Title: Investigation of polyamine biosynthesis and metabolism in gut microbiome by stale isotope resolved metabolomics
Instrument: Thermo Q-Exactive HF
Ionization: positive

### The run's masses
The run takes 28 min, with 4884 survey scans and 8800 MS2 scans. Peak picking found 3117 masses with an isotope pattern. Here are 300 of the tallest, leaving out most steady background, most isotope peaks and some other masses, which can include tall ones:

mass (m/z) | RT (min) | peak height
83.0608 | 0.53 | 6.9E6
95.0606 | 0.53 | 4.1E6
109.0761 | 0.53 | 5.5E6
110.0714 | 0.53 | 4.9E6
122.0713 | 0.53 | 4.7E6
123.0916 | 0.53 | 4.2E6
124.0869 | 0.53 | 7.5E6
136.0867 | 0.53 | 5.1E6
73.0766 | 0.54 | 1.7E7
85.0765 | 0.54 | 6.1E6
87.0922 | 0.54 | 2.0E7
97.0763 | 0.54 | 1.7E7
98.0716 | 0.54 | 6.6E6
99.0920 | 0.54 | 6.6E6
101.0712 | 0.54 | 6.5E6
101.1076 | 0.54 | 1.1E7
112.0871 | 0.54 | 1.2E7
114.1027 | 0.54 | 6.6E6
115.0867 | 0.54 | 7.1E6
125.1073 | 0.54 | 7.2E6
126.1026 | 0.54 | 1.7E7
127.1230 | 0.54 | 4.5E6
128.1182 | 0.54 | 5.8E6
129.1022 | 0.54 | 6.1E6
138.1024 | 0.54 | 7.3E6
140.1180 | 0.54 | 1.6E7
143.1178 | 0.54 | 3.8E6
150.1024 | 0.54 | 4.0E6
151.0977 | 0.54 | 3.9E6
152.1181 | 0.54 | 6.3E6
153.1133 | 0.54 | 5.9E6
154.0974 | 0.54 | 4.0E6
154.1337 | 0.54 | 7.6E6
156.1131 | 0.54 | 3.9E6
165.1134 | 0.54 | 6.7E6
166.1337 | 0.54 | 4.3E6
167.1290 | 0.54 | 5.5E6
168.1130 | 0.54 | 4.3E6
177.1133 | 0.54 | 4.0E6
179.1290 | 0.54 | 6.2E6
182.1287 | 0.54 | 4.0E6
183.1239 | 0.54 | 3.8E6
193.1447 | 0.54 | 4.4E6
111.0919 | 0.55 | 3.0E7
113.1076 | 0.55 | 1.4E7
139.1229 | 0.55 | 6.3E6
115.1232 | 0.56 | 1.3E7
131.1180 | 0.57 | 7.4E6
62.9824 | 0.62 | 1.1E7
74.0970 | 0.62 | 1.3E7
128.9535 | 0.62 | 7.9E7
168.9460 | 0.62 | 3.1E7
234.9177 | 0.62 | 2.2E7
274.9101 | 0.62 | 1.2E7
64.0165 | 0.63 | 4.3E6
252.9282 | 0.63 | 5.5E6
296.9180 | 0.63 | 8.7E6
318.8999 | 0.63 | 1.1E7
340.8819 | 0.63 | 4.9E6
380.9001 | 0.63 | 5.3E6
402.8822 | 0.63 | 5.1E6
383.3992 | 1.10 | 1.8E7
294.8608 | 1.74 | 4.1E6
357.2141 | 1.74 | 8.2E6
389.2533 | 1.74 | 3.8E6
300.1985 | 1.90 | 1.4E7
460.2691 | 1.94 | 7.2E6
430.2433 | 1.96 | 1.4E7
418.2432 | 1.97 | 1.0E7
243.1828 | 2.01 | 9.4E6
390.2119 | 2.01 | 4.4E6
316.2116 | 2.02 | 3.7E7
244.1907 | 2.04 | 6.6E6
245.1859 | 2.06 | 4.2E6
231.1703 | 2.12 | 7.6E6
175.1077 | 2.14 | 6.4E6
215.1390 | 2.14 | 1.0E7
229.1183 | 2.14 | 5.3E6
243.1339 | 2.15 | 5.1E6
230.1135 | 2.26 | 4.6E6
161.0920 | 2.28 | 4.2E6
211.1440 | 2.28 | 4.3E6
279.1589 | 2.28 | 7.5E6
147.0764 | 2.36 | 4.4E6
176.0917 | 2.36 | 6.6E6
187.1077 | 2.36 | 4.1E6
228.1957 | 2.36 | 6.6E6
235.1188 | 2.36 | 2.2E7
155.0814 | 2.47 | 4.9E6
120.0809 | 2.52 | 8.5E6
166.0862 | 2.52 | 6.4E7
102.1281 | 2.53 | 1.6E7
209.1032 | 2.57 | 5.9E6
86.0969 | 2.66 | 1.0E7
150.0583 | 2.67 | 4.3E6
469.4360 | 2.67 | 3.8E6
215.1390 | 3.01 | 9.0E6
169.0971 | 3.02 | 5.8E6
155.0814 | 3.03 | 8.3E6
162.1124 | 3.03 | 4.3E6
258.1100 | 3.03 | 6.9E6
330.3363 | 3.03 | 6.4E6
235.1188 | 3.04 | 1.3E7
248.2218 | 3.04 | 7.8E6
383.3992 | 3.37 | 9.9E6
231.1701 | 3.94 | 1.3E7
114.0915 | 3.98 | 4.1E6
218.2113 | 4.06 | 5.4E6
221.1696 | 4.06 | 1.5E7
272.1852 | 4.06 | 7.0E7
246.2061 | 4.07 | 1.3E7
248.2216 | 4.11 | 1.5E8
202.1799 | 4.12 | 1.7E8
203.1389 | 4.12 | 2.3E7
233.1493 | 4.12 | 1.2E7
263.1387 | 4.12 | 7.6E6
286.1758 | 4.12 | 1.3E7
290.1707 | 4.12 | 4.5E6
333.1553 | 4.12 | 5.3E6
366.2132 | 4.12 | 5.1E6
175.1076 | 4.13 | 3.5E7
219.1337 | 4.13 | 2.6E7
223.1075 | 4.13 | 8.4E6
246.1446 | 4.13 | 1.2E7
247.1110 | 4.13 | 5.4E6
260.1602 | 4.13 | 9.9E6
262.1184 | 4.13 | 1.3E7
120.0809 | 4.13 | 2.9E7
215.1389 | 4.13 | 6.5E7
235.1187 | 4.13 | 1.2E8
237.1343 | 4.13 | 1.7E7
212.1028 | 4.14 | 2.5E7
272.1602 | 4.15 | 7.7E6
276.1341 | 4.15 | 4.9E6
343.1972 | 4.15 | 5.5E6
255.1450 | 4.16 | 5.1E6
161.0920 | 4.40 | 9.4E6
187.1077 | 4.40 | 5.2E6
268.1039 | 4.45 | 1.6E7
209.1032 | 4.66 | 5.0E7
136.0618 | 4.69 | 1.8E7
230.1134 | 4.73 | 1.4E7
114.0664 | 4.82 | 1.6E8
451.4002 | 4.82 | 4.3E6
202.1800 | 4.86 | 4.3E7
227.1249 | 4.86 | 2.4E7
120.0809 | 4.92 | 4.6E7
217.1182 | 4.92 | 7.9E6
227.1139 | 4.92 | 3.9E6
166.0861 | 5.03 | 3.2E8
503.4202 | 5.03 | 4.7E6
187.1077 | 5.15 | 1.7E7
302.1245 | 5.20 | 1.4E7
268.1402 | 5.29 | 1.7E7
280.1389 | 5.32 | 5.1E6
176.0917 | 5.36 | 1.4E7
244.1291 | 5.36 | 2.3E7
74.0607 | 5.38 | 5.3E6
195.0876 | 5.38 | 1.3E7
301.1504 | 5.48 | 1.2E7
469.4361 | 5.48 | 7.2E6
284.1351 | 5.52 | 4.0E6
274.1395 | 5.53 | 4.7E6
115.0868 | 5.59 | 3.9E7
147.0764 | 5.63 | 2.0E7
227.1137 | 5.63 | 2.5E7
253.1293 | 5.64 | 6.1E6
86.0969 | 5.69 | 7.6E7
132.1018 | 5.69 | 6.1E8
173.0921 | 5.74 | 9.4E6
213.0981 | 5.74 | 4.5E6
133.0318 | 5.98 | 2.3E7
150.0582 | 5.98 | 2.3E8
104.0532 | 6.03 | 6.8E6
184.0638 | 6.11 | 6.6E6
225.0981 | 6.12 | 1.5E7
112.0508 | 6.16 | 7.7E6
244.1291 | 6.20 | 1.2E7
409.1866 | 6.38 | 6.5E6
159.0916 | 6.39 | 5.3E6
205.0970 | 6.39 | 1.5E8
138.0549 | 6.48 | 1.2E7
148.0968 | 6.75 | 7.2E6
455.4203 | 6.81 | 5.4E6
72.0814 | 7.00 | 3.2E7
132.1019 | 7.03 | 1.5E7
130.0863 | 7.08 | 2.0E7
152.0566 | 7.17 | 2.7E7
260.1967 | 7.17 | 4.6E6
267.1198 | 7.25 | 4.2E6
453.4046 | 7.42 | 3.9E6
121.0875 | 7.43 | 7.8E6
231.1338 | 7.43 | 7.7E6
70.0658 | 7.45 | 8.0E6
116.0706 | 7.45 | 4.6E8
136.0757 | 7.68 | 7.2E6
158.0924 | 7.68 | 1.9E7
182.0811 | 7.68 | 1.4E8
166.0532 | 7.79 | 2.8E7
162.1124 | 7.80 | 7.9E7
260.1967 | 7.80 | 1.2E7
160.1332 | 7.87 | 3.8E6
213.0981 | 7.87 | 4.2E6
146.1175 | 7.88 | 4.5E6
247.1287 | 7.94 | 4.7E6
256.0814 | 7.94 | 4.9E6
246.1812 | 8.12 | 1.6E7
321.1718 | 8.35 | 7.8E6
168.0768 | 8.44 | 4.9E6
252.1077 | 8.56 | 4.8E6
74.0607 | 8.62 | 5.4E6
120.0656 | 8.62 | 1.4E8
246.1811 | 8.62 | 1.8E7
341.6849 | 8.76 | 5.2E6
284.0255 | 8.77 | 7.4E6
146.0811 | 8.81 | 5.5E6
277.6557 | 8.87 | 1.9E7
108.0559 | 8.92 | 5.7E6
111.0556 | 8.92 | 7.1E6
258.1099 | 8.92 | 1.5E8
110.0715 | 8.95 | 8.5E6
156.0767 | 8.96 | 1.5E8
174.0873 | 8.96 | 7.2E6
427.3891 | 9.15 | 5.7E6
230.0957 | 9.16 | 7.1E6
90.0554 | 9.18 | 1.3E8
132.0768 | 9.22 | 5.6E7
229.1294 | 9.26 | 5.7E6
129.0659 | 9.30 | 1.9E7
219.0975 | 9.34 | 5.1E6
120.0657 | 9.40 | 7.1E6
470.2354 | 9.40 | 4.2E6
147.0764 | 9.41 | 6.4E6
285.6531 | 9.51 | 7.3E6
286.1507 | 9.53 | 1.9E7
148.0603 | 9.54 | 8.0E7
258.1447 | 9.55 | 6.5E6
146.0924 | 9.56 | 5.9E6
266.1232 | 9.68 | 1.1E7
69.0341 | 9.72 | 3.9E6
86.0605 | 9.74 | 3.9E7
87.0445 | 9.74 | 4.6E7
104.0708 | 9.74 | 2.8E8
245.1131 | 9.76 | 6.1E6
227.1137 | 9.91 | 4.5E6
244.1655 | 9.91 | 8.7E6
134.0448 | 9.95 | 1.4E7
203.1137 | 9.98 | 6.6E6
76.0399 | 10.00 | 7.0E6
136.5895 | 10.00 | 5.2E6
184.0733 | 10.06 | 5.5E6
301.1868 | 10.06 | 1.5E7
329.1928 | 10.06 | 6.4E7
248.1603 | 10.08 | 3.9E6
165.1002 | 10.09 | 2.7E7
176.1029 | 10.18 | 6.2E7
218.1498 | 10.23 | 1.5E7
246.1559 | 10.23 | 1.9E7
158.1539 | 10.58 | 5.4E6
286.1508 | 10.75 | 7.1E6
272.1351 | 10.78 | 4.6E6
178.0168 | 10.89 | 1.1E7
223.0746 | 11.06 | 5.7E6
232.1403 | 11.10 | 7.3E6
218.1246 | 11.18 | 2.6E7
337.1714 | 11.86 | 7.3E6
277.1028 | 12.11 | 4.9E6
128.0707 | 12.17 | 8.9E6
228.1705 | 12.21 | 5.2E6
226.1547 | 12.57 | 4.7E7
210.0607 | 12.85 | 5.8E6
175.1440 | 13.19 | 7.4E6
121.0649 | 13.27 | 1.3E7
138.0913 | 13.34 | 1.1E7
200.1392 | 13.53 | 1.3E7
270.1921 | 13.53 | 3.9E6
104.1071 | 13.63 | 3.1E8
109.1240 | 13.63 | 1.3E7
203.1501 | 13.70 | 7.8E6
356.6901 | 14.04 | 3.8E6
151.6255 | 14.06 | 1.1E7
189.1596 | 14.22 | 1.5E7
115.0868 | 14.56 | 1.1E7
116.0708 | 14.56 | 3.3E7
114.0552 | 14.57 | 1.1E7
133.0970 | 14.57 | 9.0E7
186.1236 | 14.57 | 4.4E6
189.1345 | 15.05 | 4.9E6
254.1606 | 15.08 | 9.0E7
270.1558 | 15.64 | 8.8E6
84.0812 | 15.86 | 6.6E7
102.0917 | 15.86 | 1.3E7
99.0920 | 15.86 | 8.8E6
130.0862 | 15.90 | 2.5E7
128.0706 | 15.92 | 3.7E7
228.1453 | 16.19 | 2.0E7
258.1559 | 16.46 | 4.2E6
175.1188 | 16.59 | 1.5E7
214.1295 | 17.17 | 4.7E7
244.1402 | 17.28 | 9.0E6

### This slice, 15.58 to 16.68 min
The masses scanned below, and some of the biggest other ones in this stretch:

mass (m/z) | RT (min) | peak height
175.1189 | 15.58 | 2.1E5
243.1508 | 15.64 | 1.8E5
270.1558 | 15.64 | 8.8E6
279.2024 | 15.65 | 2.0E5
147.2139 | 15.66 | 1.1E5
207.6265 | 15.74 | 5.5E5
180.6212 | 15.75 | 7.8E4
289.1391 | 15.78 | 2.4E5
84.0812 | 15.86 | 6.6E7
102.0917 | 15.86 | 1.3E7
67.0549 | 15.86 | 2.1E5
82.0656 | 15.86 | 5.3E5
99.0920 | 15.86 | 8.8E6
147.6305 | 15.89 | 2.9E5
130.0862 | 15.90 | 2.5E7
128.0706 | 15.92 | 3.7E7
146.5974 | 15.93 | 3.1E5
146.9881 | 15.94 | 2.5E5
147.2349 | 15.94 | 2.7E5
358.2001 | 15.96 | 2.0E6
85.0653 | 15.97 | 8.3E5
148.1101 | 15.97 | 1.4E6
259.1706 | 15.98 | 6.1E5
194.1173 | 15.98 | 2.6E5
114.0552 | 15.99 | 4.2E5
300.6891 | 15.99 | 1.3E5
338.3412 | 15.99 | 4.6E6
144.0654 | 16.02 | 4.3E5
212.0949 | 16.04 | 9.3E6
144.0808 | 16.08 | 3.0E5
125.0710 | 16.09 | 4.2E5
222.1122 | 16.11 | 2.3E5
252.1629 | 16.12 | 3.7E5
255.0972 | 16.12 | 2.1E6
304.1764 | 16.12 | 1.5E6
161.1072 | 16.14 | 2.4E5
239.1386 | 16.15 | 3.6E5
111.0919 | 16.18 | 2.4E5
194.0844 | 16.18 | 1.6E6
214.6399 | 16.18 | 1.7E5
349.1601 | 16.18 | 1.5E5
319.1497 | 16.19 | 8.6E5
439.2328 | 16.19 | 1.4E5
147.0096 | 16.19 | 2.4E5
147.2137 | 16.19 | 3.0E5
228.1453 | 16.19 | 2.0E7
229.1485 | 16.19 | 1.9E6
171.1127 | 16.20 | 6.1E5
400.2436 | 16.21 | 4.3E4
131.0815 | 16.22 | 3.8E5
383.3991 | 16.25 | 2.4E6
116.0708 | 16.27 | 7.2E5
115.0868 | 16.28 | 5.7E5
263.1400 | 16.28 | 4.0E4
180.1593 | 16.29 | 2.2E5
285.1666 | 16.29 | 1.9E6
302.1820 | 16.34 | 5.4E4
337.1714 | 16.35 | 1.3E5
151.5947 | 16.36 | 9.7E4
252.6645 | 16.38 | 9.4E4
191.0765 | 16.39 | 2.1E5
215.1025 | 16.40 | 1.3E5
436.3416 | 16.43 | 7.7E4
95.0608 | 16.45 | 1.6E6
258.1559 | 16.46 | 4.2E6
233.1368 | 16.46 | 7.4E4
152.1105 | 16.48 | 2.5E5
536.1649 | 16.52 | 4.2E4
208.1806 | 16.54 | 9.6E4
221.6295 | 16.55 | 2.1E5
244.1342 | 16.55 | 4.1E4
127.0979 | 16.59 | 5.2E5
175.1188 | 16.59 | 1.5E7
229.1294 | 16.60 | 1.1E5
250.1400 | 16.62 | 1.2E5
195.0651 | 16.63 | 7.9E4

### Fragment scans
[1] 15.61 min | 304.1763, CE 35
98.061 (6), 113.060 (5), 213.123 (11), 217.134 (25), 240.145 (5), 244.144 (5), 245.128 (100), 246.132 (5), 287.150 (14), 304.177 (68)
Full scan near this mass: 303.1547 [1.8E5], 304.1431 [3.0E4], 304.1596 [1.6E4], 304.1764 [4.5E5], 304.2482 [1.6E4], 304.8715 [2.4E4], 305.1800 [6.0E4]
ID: Likely N=C(N)NCCCC1NC(=O)C(Cc2ccccc2)NC1=O or a close isomer (C15H21N5O2, [M+H]+). Class: Carboxylic acids and derivatives.
Peak formulas, by exact mass:
  304.177 = C15H22N5O2+ precursor
  287.150 = C15H19N4O2+ (NH3 lost)
  245.128 = C14H17N2O2+ (CH5N3 lost)
  244.144 = C14H18N3O+ (CH4N2O lost)
  240.145 = C10H18N5O2+ (C5H4 lost)
  217.134 = C13H17N2O+ (C2H5N3O lost)
  213.123 = C8H15N5O2+•
  113.060 = C6H9O2+ (C9H13N5 lost)
  98.061 = C5H8NO+

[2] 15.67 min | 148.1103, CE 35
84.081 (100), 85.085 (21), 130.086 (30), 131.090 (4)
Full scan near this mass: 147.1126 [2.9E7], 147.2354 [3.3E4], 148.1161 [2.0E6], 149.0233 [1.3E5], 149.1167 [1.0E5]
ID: Low-mass fragments fit 84.081 C5H10N+. The spectrum may be mixed.

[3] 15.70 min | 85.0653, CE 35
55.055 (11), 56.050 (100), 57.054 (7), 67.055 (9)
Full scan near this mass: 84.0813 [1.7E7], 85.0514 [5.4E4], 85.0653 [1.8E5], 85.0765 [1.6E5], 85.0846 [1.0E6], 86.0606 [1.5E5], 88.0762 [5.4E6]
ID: Low-mass fragments fit 67.055 C5H7+. The spectrum may be mixed.

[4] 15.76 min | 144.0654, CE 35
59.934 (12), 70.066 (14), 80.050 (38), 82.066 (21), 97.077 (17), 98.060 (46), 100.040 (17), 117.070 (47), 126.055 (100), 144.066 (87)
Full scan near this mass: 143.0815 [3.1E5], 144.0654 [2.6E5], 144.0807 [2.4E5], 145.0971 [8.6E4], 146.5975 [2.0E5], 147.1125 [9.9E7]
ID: Ion C6H10NO3+, likely [M+H]+ of C6H9NO3; structure open.
Peak formulas, by exact mass:
  144.066 = C6H10NO3+ precursor
  126.055 = C6H8NO2+ (H2O lost)
  100.040 = C4H6NO2+ (C2H4O lost)
  98.060 = C5H8NO+ (CH2O2 lost)
  82.066 = C5H8N+ (CH2O3 lost)
  80.050 = C5H6N+ (CH2O2 + H2O lost)
  70.066 = C4H8N+ (C2H2O3 lost)

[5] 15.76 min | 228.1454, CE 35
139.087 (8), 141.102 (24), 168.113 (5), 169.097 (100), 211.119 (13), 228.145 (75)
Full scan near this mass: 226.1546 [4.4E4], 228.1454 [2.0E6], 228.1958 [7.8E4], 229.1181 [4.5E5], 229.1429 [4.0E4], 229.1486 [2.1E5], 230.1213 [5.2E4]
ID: Ion C9H18N5O2+, likely [M+H]+ of C9H17N5O2; structure open. Class: Carboxylic acids and derivatives.
Peak formulas, by exact mass:
  228.145 = C9H18N5O2+ precursor
  211.119 = C9H15N4O2+ (NH3 lost)
  169.097 = C8H13N2O2+ (CH5N3 lost)
  168.113 = C8H14N3O+ (CH4N2O lost)
  141.102 = C7H13N2O+ (C2H5N3O lost)
  139.087 = C7H11N2O+ (C2H7N3O lost)
Ranked candidates for C9H17N5O2 [M+H]+:
  CC1NC(=O)C(CCCNC(=N)N)NC1=O (in silico): 15%
  CCN1C(=O)NC(=O)C1CCCN=C(N)N: 3%
  other: 82%

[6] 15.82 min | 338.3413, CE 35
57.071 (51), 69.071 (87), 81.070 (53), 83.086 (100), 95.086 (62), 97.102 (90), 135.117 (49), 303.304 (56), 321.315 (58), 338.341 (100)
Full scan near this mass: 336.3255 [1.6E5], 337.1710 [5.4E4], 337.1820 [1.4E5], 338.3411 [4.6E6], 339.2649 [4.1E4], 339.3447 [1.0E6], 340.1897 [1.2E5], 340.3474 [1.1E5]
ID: The ion is C22H44NO+. Class: Fatty Acyls.
Peak formulas, by exact mass:
  338.341 = C22H44NO+ precursor
  303.304 = C22H39+ (H2O + NH3 lost)
  135.117 = C10H15+
  97.102 = C7H13+
  95.086 = C7H11+
  83.086 = C6H11+
  81.070 = C6H9+
  69.071 = C5H9+
  57.071 = C4H9+

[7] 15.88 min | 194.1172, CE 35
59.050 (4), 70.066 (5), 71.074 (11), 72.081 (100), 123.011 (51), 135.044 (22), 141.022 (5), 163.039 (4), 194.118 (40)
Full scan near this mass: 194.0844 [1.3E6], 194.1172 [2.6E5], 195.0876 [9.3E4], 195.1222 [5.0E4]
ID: The ion is C11H16NO2+.
Peak formulas, by exact mass:
  194.118 = C11H16NO2+ precursor
  135.044 = C8H7O2+ (C3H9N lost)
  72.081 = C4H10N+ (C7H6O2 lost)
  70.066 = C4H8N+ (C7H8O2 lost)
  59.050 = C3H7O+ (C8H9NO lost)

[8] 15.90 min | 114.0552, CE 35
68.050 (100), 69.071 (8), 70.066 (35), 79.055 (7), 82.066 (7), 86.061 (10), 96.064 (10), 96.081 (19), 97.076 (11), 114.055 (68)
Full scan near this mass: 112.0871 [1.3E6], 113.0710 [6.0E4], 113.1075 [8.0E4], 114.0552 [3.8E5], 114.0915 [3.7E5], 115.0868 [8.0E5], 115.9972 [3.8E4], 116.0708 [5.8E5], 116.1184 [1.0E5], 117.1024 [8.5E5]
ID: Ion C5H8NO2+, likely [M+H]+ of C5H7NO2; structure open. Class: Carboxylic acids and derivatives.
Peak formulas, by exact mass:
  114.055 = C5H8NO2+ precursor
  86.061 = C4H8NO+ (CO lost)
  70.066 = C4H8N+ (CO2 lost)
  68.050 = C4H6N+ (CH2O2 lost)
Ranked candidates for C5H7NO2 [M+H]+:
  3,4-Dihydro-2H-pyrrole-5-carboxylic acid, O=C(O)C1=NCCC1: 26%
  other: 74%

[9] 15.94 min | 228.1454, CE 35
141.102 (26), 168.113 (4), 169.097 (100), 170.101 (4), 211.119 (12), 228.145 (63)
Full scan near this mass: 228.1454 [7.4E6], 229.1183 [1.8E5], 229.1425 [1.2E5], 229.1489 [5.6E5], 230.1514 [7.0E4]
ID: Ion C9H18N5O2+, likely [M+H]+ of C9H17N5O2; structure open.
Peak formulas, by exact mass:
  228.145 = C9H18N5O2+ precursor
  211.119 = C9H15N4O2+ (NH3 lost)
  169.097 = C8H13N2O2+ (CH5N3 lost)
  168.113 = C8H14N3O+ (CH4N2O lost)
  141.102 = C7H13N2O+ (C2H5N3O lost)
Ranked candidates for C9H17N5O2 [M+H]+:
  CC1NC(=O)C(CCCNC(=N)N)NC1=O (in silico): 15%
  CCN1C(=O)NC(=O)C1CCCN=C(N)N: 3%
  other: 82%

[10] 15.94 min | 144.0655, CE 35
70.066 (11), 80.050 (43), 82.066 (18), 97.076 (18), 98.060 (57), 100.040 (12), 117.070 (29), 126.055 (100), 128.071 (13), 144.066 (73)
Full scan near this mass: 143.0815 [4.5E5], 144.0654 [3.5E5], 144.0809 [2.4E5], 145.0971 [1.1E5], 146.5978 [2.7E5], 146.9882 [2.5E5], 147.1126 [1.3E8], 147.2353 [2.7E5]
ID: Ion C6H10NO3+, likely [M+H]+ of C6H9NO3; structure open.
Peak formulas, by exact mass:
  144.066 = C6H10NO3+ precursor
  126.055 = C6H8NO2+ (H2O lost)
  100.040 = C4H6NO2+ (C2H4O lost)
  98.060 = C5H8NO+ (CH2O2 lost)
  82.066 = C5H8N+ (CH2O3 lost)
  80.050 = C5H6N+ (CH2O2 + H2O lost)
  70.066 = C4H8N+ (C2H2O3 lost)

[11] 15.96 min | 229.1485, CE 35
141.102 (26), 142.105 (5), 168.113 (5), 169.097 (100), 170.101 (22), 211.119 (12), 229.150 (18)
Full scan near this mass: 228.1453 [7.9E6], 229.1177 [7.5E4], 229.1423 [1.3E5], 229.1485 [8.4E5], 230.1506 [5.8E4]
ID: Ion C9H18N5O2+, likely [M+H]+ of C9H17N5O2; structure open. Class: Carboxylic acids and derivatives. The selected precursor is its M+1 isotope peak.

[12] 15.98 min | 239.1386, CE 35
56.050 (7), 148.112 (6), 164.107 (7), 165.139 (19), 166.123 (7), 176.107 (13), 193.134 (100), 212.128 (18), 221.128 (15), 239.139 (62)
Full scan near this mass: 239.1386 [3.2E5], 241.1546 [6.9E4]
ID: The ion is C12H19N2O3+. Class: Carboxylic acids and derivatives.
Peak formulas, by exact mass:
  239.139 = C12H19N2O3+ precursor
  221.128 = C12H17N2O2+ (H2O lost)
  212.128 = C11H18NO3+ (HCN lost)
  193.134 = C11H17N2O+ (CH2O2 lost)
  176.107 = C11H14NO+ (CH5NO2 lost)
  166.123 = C10H16NO+ (C2H3NO2 lost)
  165.139 = C10H17N2+ (C2H2O3 lost)
  164.107 = C10H14NO+ (C2H5NO2 lost)
  148.112 = C10H14N+ (C2H5NO3 lost)
  56.050 = C3H6N+ (C9H13NO3 lost)
Ranked candidates for C12H18N2O3 [M+H]+:
  O=C(O)C1C2CNCC(C2)C2CCCC(=O)N21: 4%
  2-amino-6-(2-formyl-5-methylpyrrol-1-yl)hexanoic acid, Cc1ccc(C=O)n1CCCCC(N)C(=O)O (in silico): 4%
  O=C(O)C1CC2(CN1)CC1(CCCC1)NC2=O: 3%
  other: 89%

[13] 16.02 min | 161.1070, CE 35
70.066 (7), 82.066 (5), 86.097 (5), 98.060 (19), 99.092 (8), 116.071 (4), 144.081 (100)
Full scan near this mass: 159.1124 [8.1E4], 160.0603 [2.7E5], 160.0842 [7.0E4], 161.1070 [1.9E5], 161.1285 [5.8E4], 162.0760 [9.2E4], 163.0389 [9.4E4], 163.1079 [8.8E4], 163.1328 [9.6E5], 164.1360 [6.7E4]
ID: Ion C10H13N2+, likely [M+H]+ of C10H12N2; structure open.
Peak formulas, by exact mass:
  144.081 = C10H10N+ (NH3 lost)
  82.066 = C5H8N+ (C5H5N lost)
  70.066 = C4H8N+ (C6H5N lost)
Ranked candidates for C10H12N2 [M+H]+:
  Tryptamine, NCCc1c[nH]c2ccccc12: 17%
  (2-methyl-3H-indol-5-yl)methanamine, CC1=Nc2ccc(CN)cc2C1: 5%
  other: 78%

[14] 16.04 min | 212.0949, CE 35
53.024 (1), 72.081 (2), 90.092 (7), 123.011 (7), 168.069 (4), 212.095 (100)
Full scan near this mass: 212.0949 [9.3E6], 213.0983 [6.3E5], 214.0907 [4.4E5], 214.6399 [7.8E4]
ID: The ion is C7H18NO4S+. Class: Organic sulfonic acids and derivatives.
Peak formulas, by exact mass:
  212.095 = C7H18NO4S+ precursor
  168.069 = C5H14NO3S+ (C2H4O lost)
  123.011 = C3H7O3S+ (C4H11NO lost)
  90.092 = C4H12NO+ (C3H6O3S lost)
  72.081 = C4H10N+ (C3H8O4S lost)

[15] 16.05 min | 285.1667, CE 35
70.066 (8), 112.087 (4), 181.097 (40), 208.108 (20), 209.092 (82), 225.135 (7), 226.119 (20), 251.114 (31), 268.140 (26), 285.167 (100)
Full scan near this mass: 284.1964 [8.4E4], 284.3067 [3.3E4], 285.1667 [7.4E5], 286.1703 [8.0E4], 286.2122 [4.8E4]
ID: Ion C11H21N6O3+, likely [M+H]+ of C11H20N6O3; structure open.
Peak formulas, by exact mass:
  285.167 = C11H21N6O3+ precursor
  268.140 = C11H18N5O3+ (NH3 lost)
  226.119 = C10H16N3O3+ (CH5N3 lost)
  225.135 = C10H17N4O2+ (CH4N2O lost)
  208.108 = C10H14N3O2+ (CH7N3O lost)
  181.097 = C9H13N2O2+ (C2H8N4O lost)
  112.087 = C5H10N3+ (C6H11N3O3 lost)
  70.066 = C4H8N+

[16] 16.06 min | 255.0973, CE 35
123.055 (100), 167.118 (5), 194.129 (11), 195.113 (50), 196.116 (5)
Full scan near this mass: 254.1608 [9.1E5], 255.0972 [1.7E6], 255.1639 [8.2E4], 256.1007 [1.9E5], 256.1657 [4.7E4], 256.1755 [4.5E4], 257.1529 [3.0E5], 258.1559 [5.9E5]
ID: [M]+ of C11H15N2O5. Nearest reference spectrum Nicotinamide riboside, NC(=O)c1ccc[n+](C2OC(CO)C(O)C2O)c1; the fit is partial, so an isomer is as likely.
Peak formulas, by exact mass:
  123.055 = C6H7N2O+ (C5H8O4 lost)

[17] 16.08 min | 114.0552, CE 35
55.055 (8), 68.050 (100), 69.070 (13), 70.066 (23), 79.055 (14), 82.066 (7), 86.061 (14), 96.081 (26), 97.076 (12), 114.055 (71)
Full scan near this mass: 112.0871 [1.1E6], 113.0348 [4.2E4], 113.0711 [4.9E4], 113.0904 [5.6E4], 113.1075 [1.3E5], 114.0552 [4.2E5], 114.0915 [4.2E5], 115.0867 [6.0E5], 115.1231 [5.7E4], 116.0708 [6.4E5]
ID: Ion C5H8NO2+, likely [M+H]+ of C5H7NO2; structure open. Class: Carboxylic acids and derivatives.
Peak formulas, by exact mass:
  114.055 = C5H8NO2+ precursor
  86.061 = C4H8NO+ (CO lost)
  70.066 = C4H8N+ (CO2 lost)
  68.050 = C4H6N+ (CH2O2 lost)
  55.055 = C4H7+ (CHNO2 lost)
Ranked candidates for C5H7NO2 [M+H]+:
  3,4-Dihydro-2H-pyrrole-5-carboxylic acid, O=C(O)C1=NCCC1: 43%
  other: 57%

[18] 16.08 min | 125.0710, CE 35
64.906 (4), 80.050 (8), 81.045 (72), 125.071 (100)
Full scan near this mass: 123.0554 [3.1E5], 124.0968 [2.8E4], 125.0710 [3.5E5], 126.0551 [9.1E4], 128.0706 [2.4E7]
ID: Ion C6H9N2O+, likely [M+H]+ of C6H8N2O; structure open.
Peak formulas, by exact mass:
  125.071 = C6H9N2O+ precursor
  81.045 = C4H5N2+ (C2H4O lost)
  80.050 = C5H6N+ (CH3NO lost)
Ranked candidates for C6H8N2O [M+H]+:
  Cn1cnc(CC=O)c1: 26%
  CC(O)c1cnccn1: 4%
  other: 70%

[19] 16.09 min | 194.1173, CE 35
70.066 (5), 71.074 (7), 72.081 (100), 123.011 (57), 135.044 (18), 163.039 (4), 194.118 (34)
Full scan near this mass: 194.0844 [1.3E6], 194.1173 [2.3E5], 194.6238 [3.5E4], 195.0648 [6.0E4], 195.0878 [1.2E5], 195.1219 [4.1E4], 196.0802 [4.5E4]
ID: The ion is C11H16NO2+.
Peak formulas, by exact mass:
  194.118 = C11H16NO2+ precursor
  135.044 = C8H7O2+ (C3H9N lost)
  72.081 = C4H10N+ (C7H6O2 lost)
  70.066 = C4H8N+ (C7H8O2 lost)

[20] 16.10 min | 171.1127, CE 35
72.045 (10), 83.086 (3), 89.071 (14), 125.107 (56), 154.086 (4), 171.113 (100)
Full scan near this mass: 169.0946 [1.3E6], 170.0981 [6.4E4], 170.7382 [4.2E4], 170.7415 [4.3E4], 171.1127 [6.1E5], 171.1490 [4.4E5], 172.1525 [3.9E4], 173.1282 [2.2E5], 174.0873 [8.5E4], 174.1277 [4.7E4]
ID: Ion C8H15N2O2+, likely [M+H]+ of C8H14N2O2; structure open. Class: Carboxylic acids and derivatives.
Peak formulas, by exact mass:
  171.113 = C8H15N2O2+ precursor
  154.086 = C8H12NO2+ (NH3 lost)
  125.107 = C7H13N2+ (CH2O2 lost)
  89.071 = C3H9N2O+ (C5H6O lost)
  83.086 = C6H11+ (C2H4N2O2 lost)
  72.045 = C3H6NO+ (C5H9NO lost)

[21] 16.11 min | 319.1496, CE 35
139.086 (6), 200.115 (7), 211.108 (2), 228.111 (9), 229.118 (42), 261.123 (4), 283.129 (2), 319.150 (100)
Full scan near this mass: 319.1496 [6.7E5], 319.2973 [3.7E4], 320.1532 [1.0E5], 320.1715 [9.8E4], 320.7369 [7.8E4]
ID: Ion C13H23N2O7+; neutral C13H22N2O7, RDBE 4; structure open.
Peak formulas, by exact mass:
  319.150 = C13H23N2O7+ precursor
  283.129 = C13H19N2O5+ (2 H2O lost)
  229.118 = C10H17N2O4+ (C3H6O3 lost)
  228.111 = C10H16N2O4+•
  211.108 = C10H15N2O3+ (C3H8O4 lost)
  139.086 = C7H11N2O+ (C6H12O6 lost)

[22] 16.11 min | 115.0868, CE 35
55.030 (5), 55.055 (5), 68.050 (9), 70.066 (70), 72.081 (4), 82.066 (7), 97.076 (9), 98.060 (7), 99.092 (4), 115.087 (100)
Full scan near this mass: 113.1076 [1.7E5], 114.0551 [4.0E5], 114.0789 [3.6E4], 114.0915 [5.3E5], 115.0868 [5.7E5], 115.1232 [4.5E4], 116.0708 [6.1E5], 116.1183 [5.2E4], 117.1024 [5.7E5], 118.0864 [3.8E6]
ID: The ion is C5H11N2O+.
Peak formulas, by exact mass:
  115.087 = C5H11N2O+ precursor
  98.060 = C5H8NO+ (NH3 lost)
  97.076 = C5H9N2+ (H2O lost)
  72.081 = C4H10N+ (HNCO lost)
  70.066 = C4H8N+ (CH3NO lost)
  68.050 = C4H6N+ (CH5NO lost)
  55.055 = C4H7+ (CH4N2O lost)
  55.030 = C2H3N2+ (C3H8O lost)
Ranked candidates:
  3-aminopiperidin-2-one, NC1CCCNC1=O as [M+H]+: 19%
  Ornithine, NCCCC(N)C(=O)O as [M+H-H2O]+: 5%
  prolinamide, NC(=O)C1CCCN1 as [M+H]+: 3%
  other: 73%

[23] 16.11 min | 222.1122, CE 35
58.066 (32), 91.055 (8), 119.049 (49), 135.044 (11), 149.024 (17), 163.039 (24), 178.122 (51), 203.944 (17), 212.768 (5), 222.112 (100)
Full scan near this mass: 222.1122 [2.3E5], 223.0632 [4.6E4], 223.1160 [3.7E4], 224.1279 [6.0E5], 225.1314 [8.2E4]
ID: The ion is C12H16NO3+.
Peak formulas, by exact mass:
  222.112 = C12H16NO3+ precursor
  178.122 = C11H16NO+ (CO2 lost)
  163.039 = C9H7O3+ (C3H9N lost)
  149.024 = C8H5O3+ (C4H11N lost)
  135.044 = C8H7O2+ (C4H9NO lost)
  119.049 = C8H7O+ (C4H9NO2 lost)
  91.055 = C7H7+ (C5H9NO3 lost)
  58.066 = C3H8N+ (C9H8O3 lost)
Ranked candidates for C12H16NO3 [M]+:
  C[N+](C)(C)CC(=O)c1ccc(C(=O)O)cc1 (in silico): 9%
  C[N+](C)(C)C(C(=O)O)C(=O)c1ccccc1 (in silico): 7%
  other: 84%

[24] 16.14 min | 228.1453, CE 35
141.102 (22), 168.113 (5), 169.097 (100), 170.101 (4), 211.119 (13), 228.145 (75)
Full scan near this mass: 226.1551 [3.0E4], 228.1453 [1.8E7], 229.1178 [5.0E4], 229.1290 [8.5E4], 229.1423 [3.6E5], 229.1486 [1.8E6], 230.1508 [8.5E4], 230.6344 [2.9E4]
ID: Ion C9H18N5O2+, likely [M+H]+ of C9H17N5O2; structure open. Class: Carboxylic acids and derivatives.
Peak formulas, by exact mass:
  228.145 = C9H18N5O2+ precursor
  211.119 = C9H15N4O2+ (NH3 lost)
  169.097 = C8H13N2O2+ (CH5N3 lost)
  168.113 = C8H14N3O+ (CH4N2O lost)
  141.102 = C7H13N2O+ (C2H5N3O lost)
Ranked candidates for C9H17N5O2 [M+H]+:
  CC1NC(=O)C(CCCNC(=N)N)NC1=O (in silico): 15%
  CCN1C(=O)NC(=O)C1CCCN=C(N)N: 3%
  other: 82%

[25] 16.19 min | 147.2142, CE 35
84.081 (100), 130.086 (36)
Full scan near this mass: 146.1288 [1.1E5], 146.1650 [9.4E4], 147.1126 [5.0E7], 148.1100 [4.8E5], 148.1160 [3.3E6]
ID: Not annotated. The spectrum may be mixed.

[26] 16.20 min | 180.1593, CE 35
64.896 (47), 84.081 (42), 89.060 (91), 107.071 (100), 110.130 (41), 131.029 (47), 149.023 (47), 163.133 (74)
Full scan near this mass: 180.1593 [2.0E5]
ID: The ion is C8H22NO3+.
Peak formulas, by exact mass:
  163.133 = C8H19O3+ (NH3 lost)
  107.071 = C4H11O3+ (C4H11N lost)
  89.060 = C4H9O2+
  84.081 = C5H10N+

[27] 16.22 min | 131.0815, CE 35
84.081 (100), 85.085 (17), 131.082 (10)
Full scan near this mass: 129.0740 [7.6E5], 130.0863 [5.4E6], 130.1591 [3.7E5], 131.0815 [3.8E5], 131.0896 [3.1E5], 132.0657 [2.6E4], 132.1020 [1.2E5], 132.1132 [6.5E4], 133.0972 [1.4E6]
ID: Ion C5H11N2O2+, likely [M+H]+ of C5H10N2O2; structure open.

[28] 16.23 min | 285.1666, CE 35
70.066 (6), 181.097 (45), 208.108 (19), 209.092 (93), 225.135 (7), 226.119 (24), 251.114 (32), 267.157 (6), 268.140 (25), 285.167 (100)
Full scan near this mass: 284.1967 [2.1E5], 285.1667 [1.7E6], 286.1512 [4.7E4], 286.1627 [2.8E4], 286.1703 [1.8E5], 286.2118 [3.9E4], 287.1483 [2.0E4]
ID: Ion C11H21N6O3+, likely [M+H]+ of C11H20N6O3; structure open.
Peak formulas, by exact mass:
  285.167 = C11H21N6O3+ precursor
  268.140 = C11H18N5O3+ (NH3 lost)
  267.157 = C11H19N6O2+ (H2O lost)
  226.119 = C10H16N3O3+ (CH5N3 lost)
  225.135 = C10H17N4O2+ (CH4N2O lost)
  208.108 = C10H14N3O2+ (CH7N3O lost)
  181.097 = C9H13N2O2+ (C2H8N4O lost)
  70.066 = C4H8N+

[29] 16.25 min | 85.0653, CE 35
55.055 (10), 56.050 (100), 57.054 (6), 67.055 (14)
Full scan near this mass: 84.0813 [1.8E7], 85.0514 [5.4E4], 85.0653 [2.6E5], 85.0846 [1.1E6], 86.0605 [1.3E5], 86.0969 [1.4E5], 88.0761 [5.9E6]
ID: Low-mass fragments fit 67.055 C5H7+. The spectrum may be mixed.

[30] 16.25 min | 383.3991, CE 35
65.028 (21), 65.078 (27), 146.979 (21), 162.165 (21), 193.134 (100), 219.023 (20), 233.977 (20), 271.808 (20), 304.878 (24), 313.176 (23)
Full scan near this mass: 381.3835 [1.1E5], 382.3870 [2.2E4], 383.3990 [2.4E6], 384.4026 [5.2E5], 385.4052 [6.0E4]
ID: Ranked ion formulas (unconfirmed): C24H51N2O+, score 0.14.

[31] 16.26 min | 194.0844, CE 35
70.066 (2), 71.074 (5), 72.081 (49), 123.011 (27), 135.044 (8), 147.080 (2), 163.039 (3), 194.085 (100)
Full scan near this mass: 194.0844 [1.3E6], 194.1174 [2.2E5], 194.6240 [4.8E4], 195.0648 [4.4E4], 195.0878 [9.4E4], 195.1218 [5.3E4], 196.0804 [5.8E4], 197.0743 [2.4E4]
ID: [M+H-H2O]+ of C7H17NO4S; a weak lead is 3-[2-hydroxypropyl(methyl)amino]propane-1-sulfonic acid, CC(O)CN(C)CCCS(=O)(=O)O or something close to it.
Peak formulas, by exact mass:
  194.085 = C7H16NO3S+ precursor
  123.011 = C3H7O3S+ (C4H9N lost)
  72.081 = C4H10N+ (C3H6O3S lost)
  70.066 = C4H8N+ (C3H8O3S lost)
Ranked candidates for C7H17NO4S [M+H-H2O]+:
  3-[2-hydroxypropyl(methyl)amino]propane-1-sulfonic acid, CC(O)CN(C)CCCS(=O)(=O)O: 27%
  C[N+](C)(CCO)CCCS(=O)(=O)[O-]: 3%
  other: 70%

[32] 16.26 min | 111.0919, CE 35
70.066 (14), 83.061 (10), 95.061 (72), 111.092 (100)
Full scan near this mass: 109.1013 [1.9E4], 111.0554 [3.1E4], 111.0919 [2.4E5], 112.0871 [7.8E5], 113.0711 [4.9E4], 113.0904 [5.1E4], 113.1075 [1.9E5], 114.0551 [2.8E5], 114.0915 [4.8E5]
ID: The ion is C6H11N2+. This scan alone may not settle the call.
Peak formulas, by exact mass:
  111.092 = C6H11N2+ precursor
  95.061 = C5H7N2+ (CH4 lost)
  83.061 = C4H7N2+ (C2H4 lost)
  70.066 = C4H8N+ (C2H3N lost)

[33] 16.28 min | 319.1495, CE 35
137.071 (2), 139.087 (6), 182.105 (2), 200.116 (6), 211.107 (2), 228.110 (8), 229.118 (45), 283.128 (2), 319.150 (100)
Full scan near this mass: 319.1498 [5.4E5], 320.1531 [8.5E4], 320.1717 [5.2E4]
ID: Losses from the precursor: C6H12O6 to 139.087. Ranked ion formulas (unconfirmed): C13H23N2O7+, score 0.53. The first would be C13H22N2O7 as [M+H]+. Under C13H23N2O7+: peaks explained: 229.118 C10H17N2O4+, 211.107 C10H15N2O3+, 139.087 C7H11N2O+, 137.071 C7H9N2O+.

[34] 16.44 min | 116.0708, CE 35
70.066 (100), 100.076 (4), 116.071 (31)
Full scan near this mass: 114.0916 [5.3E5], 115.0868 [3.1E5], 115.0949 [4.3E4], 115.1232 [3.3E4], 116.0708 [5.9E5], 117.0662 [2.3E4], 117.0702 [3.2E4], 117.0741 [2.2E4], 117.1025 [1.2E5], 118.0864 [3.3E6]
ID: The ion is C5H10NO2+. Possibly formed in the source.
Peak formulas, by exact mass:
  116.071 = C5H10NO2+ precursor
  70.066 = C4H8N+ (CH2O2 lost)

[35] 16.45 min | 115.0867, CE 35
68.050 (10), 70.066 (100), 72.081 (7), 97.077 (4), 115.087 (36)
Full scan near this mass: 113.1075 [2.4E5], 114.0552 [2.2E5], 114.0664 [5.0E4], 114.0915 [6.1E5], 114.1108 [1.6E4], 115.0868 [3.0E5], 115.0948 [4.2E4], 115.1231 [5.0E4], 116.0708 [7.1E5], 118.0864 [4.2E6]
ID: The ion is C5H11N2O+.
Peak formulas, by exact mass:
  115.087 = C5H11N2O+ precursor
  97.077 = C5H9N2+ (H2O lost)
  72.081 = C4H10N+ (HNCO lost)
  70.066 = C4H8N+ (CH3NO lost)
  68.050 = C4H6N+ (CH5NO lost)
Ranked candidates:
  3-aminopiperidin-2-one, NC1CCCNC1=O as [M+H]+: 19%
  Ornithine, NCCCC(N)C(=O)O as [M+H-H2O]+: 5%
  prolinamide, NC(=O)C1CCCN1 as [M+H]+: 3%
  other: 73%

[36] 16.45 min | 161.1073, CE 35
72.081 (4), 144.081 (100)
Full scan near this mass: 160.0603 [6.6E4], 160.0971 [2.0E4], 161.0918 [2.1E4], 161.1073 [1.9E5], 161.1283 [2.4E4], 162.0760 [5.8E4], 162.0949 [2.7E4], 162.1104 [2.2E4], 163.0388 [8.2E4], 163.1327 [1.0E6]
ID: The ion is C10H13N2+. Another ion of the same compound would help confirm this.
Peak formulas, by exact mass:
  144.081 = C10H10N+ (NH3 lost)
  72.081 = C4H10N+ (C6H3N lost)

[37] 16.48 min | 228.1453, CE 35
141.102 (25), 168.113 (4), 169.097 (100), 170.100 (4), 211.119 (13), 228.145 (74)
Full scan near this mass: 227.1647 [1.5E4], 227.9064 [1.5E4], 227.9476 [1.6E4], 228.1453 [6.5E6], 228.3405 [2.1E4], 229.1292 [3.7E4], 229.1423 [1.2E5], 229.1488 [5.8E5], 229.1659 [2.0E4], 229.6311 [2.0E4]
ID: Ion C9H18N5O2+, likely [M+H]+ of C9H17N5O2; structure open. Class: Carboxylic acids and derivatives.
Peak formulas, by exact mass:
  228.145 = C9H18N5O2+ precursor
  211.119 = C9H15N4O2+ (NH3 lost)
  169.097 = C8H13N2O2+ (CH5N3 lost)
  168.113 = C8H14N3O+ (CH4N2O lost)
  141.102 = C7H13N2O+ (C2H5N3O lost)
Ranked candidates for C9H17N5O2 [M+H]+:
  CC1NC(=O)C(CCCNC(=N)N)NC1=O (in silico): 15%
  CCN1C(=O)NC(=O)C1CCCN=C(N)N: 3%
  other: 82%

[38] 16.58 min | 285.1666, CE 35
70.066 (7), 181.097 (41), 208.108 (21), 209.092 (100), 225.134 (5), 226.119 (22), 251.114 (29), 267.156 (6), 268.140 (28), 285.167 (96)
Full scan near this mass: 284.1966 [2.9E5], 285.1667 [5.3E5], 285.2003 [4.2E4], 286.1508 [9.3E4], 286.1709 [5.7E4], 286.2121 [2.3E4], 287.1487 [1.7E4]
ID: Ion C11H21N6O3+, likely [M+H]+ of C11H20N6O3; structure open.
Peak formulas, by exact mass:
  285.167 = C11H21N6O3+ precursor
  268.140 = C11H18N5O3+ (NH3 lost)
  267.156 = C11H19N6O2+ (H2O lost)
  226.119 = C10H16N3O3+ (CH5N3 lost)
  225.134 = C10H17N4O2+ (CH4N2O lost)
  208.108 = C10H14N3O2+ (CH7N3O lost)
  181.097 = C9H13N2O2+ (C2H8N4O lost)
  70.066 = C4H8N+

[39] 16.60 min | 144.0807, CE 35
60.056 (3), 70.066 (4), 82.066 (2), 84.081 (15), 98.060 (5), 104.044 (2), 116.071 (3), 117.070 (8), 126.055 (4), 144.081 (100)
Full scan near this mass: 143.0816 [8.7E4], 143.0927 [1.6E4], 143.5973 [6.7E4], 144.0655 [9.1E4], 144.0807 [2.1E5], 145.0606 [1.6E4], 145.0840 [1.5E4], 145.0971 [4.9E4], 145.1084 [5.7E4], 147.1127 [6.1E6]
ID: This mass peaks at the same time as that of scan 13, and together they fit one molecule, C10H12N2, as [M+H]+ there and [M+H-NH3]+ here. So this ion is probably C10H10N+.

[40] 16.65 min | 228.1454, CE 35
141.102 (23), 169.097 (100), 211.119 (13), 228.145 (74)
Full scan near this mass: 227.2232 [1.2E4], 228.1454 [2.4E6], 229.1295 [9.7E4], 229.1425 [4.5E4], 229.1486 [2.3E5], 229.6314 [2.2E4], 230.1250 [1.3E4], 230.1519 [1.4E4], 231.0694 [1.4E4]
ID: Ion C9H18N5O2+, likely [M+H]+ of C9H17N5O2; structure open. Class: Carboxylic acids and derivatives.
Peak formulas, by exact mass:
  228.145 = C9H18N5O2+ precursor
  211.119 = C9H15N4O2+ (NH3 lost)
  169.097 = C8H13N2O2+ (CH5N3 lost)
  141.102 = C7H13N2O+ (C2H5N3O lost)
Ranked candidates for C9H17N5O2 [M+H]+:
  CC1NC(=O)C(CCCNC(=N)N)NC1=O (in silico): 15%
  CCN1C(=O)NC(=O)C1CCCN=C(N)N: 3%
  other: 82%

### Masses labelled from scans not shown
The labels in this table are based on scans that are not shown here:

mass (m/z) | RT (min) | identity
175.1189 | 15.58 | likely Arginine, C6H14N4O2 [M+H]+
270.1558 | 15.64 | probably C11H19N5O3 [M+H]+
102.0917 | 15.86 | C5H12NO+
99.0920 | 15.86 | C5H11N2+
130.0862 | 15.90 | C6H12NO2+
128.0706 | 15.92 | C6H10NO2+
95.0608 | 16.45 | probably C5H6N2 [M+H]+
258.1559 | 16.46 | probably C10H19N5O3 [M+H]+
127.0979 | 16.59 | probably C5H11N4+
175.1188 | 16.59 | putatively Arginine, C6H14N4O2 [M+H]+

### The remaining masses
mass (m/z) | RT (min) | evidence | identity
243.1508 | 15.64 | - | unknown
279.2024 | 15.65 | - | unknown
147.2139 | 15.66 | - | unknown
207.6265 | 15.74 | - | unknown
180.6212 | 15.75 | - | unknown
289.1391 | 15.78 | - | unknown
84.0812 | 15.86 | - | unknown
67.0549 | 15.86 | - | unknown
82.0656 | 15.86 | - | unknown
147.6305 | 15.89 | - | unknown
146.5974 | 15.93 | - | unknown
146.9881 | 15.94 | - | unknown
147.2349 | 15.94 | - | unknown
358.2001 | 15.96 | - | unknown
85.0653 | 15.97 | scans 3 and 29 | unknown
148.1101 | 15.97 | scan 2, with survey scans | probably an isotope peak of 147.1125
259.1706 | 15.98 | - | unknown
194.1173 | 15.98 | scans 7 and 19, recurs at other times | C11H16NO2+ (perhaps background, or a peak's tail)
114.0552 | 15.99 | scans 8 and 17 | probably C5H7NO2 [M+H]+
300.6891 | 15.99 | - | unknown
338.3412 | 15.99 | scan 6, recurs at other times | C22H44NO+ (perhaps background, or a peak's tail)
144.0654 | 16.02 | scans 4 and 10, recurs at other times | probably C6H9NO3 [M+H]+ (perhaps background, or a peak's tail)
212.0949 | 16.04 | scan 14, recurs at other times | C7H18NO4S+ (perhaps background, or a peak's tail)
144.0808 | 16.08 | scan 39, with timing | probably [M+H-NH3]+ of the molecule that gives 161.1072 (C10H12N2)
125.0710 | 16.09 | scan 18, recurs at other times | probably C6H8N2O [M+H]+ (perhaps background, or a peak's tail)
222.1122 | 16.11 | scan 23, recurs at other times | C12H16NO3+ (perhaps background, or a peak's tail)
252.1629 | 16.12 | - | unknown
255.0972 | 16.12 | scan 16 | tentatively Nicotinamide riboside or an isomer, C11H15N2O5 [M]+
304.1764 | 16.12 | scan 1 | likely N=C(N)NCCCC1NC(=O)C(Cc2ccccc2)NC1=O or an isomer, C15H21N5O2 [M+H]+
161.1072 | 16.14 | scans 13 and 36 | probably C10H12N2 [M+H]+
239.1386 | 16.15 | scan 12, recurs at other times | C12H19N2O3+ (perhaps background, or a peak's tail)
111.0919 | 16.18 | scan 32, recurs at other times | probably C6H11N2+ (perhaps background, or a peak's tail)
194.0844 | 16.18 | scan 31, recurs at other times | tentatively 3-[2-hydroxypropyl(methyl)amino]propane-1-sulfonic acid or an isomer, C7H17NO4S [M+H-H2O]+, usually a lab contaminant (perhaps background, or a peak's tail)
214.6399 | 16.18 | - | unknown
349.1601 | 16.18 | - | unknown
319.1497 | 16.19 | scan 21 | C13H23N2O7+
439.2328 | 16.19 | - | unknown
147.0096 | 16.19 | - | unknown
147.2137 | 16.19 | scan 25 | unknown
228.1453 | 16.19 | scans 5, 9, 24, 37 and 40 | probably C9H17N5O2 [M+H]+
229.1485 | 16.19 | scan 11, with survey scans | probably an isotope peak of 228.1453
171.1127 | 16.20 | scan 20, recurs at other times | probably C8H14N2O2 [M+H]+ (perhaps background, or a peak's tail)
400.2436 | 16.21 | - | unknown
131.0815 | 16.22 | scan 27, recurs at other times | probably C5H10N2O2 [M+H]+ (perhaps background, or a peak's tail)
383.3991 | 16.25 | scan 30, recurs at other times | unknown (perhaps background, or a peak's tail)
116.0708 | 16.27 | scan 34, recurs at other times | C5H10NO2+ (perhaps background, or a peak's tail)
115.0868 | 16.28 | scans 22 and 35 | C5H11N2O+
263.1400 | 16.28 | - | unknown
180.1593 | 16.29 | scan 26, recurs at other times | C8H22NO3+ (perhaps background, or a peak's tail)
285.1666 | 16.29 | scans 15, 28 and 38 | probably C11H20N6O3 [M+H]+
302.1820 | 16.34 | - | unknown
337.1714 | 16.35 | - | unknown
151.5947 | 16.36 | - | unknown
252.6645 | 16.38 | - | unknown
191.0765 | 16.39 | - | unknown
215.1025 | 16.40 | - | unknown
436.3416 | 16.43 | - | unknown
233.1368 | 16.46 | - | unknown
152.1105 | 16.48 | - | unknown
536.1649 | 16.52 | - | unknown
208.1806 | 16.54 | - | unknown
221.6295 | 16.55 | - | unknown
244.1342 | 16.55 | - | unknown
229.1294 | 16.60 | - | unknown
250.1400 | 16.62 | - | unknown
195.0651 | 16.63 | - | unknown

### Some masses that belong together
- At 16.14 min, 2 masses probably come from one molecule, C10H12N2: 161.1072 [M+H]+ and 144.0808 [M+H-NH3]+.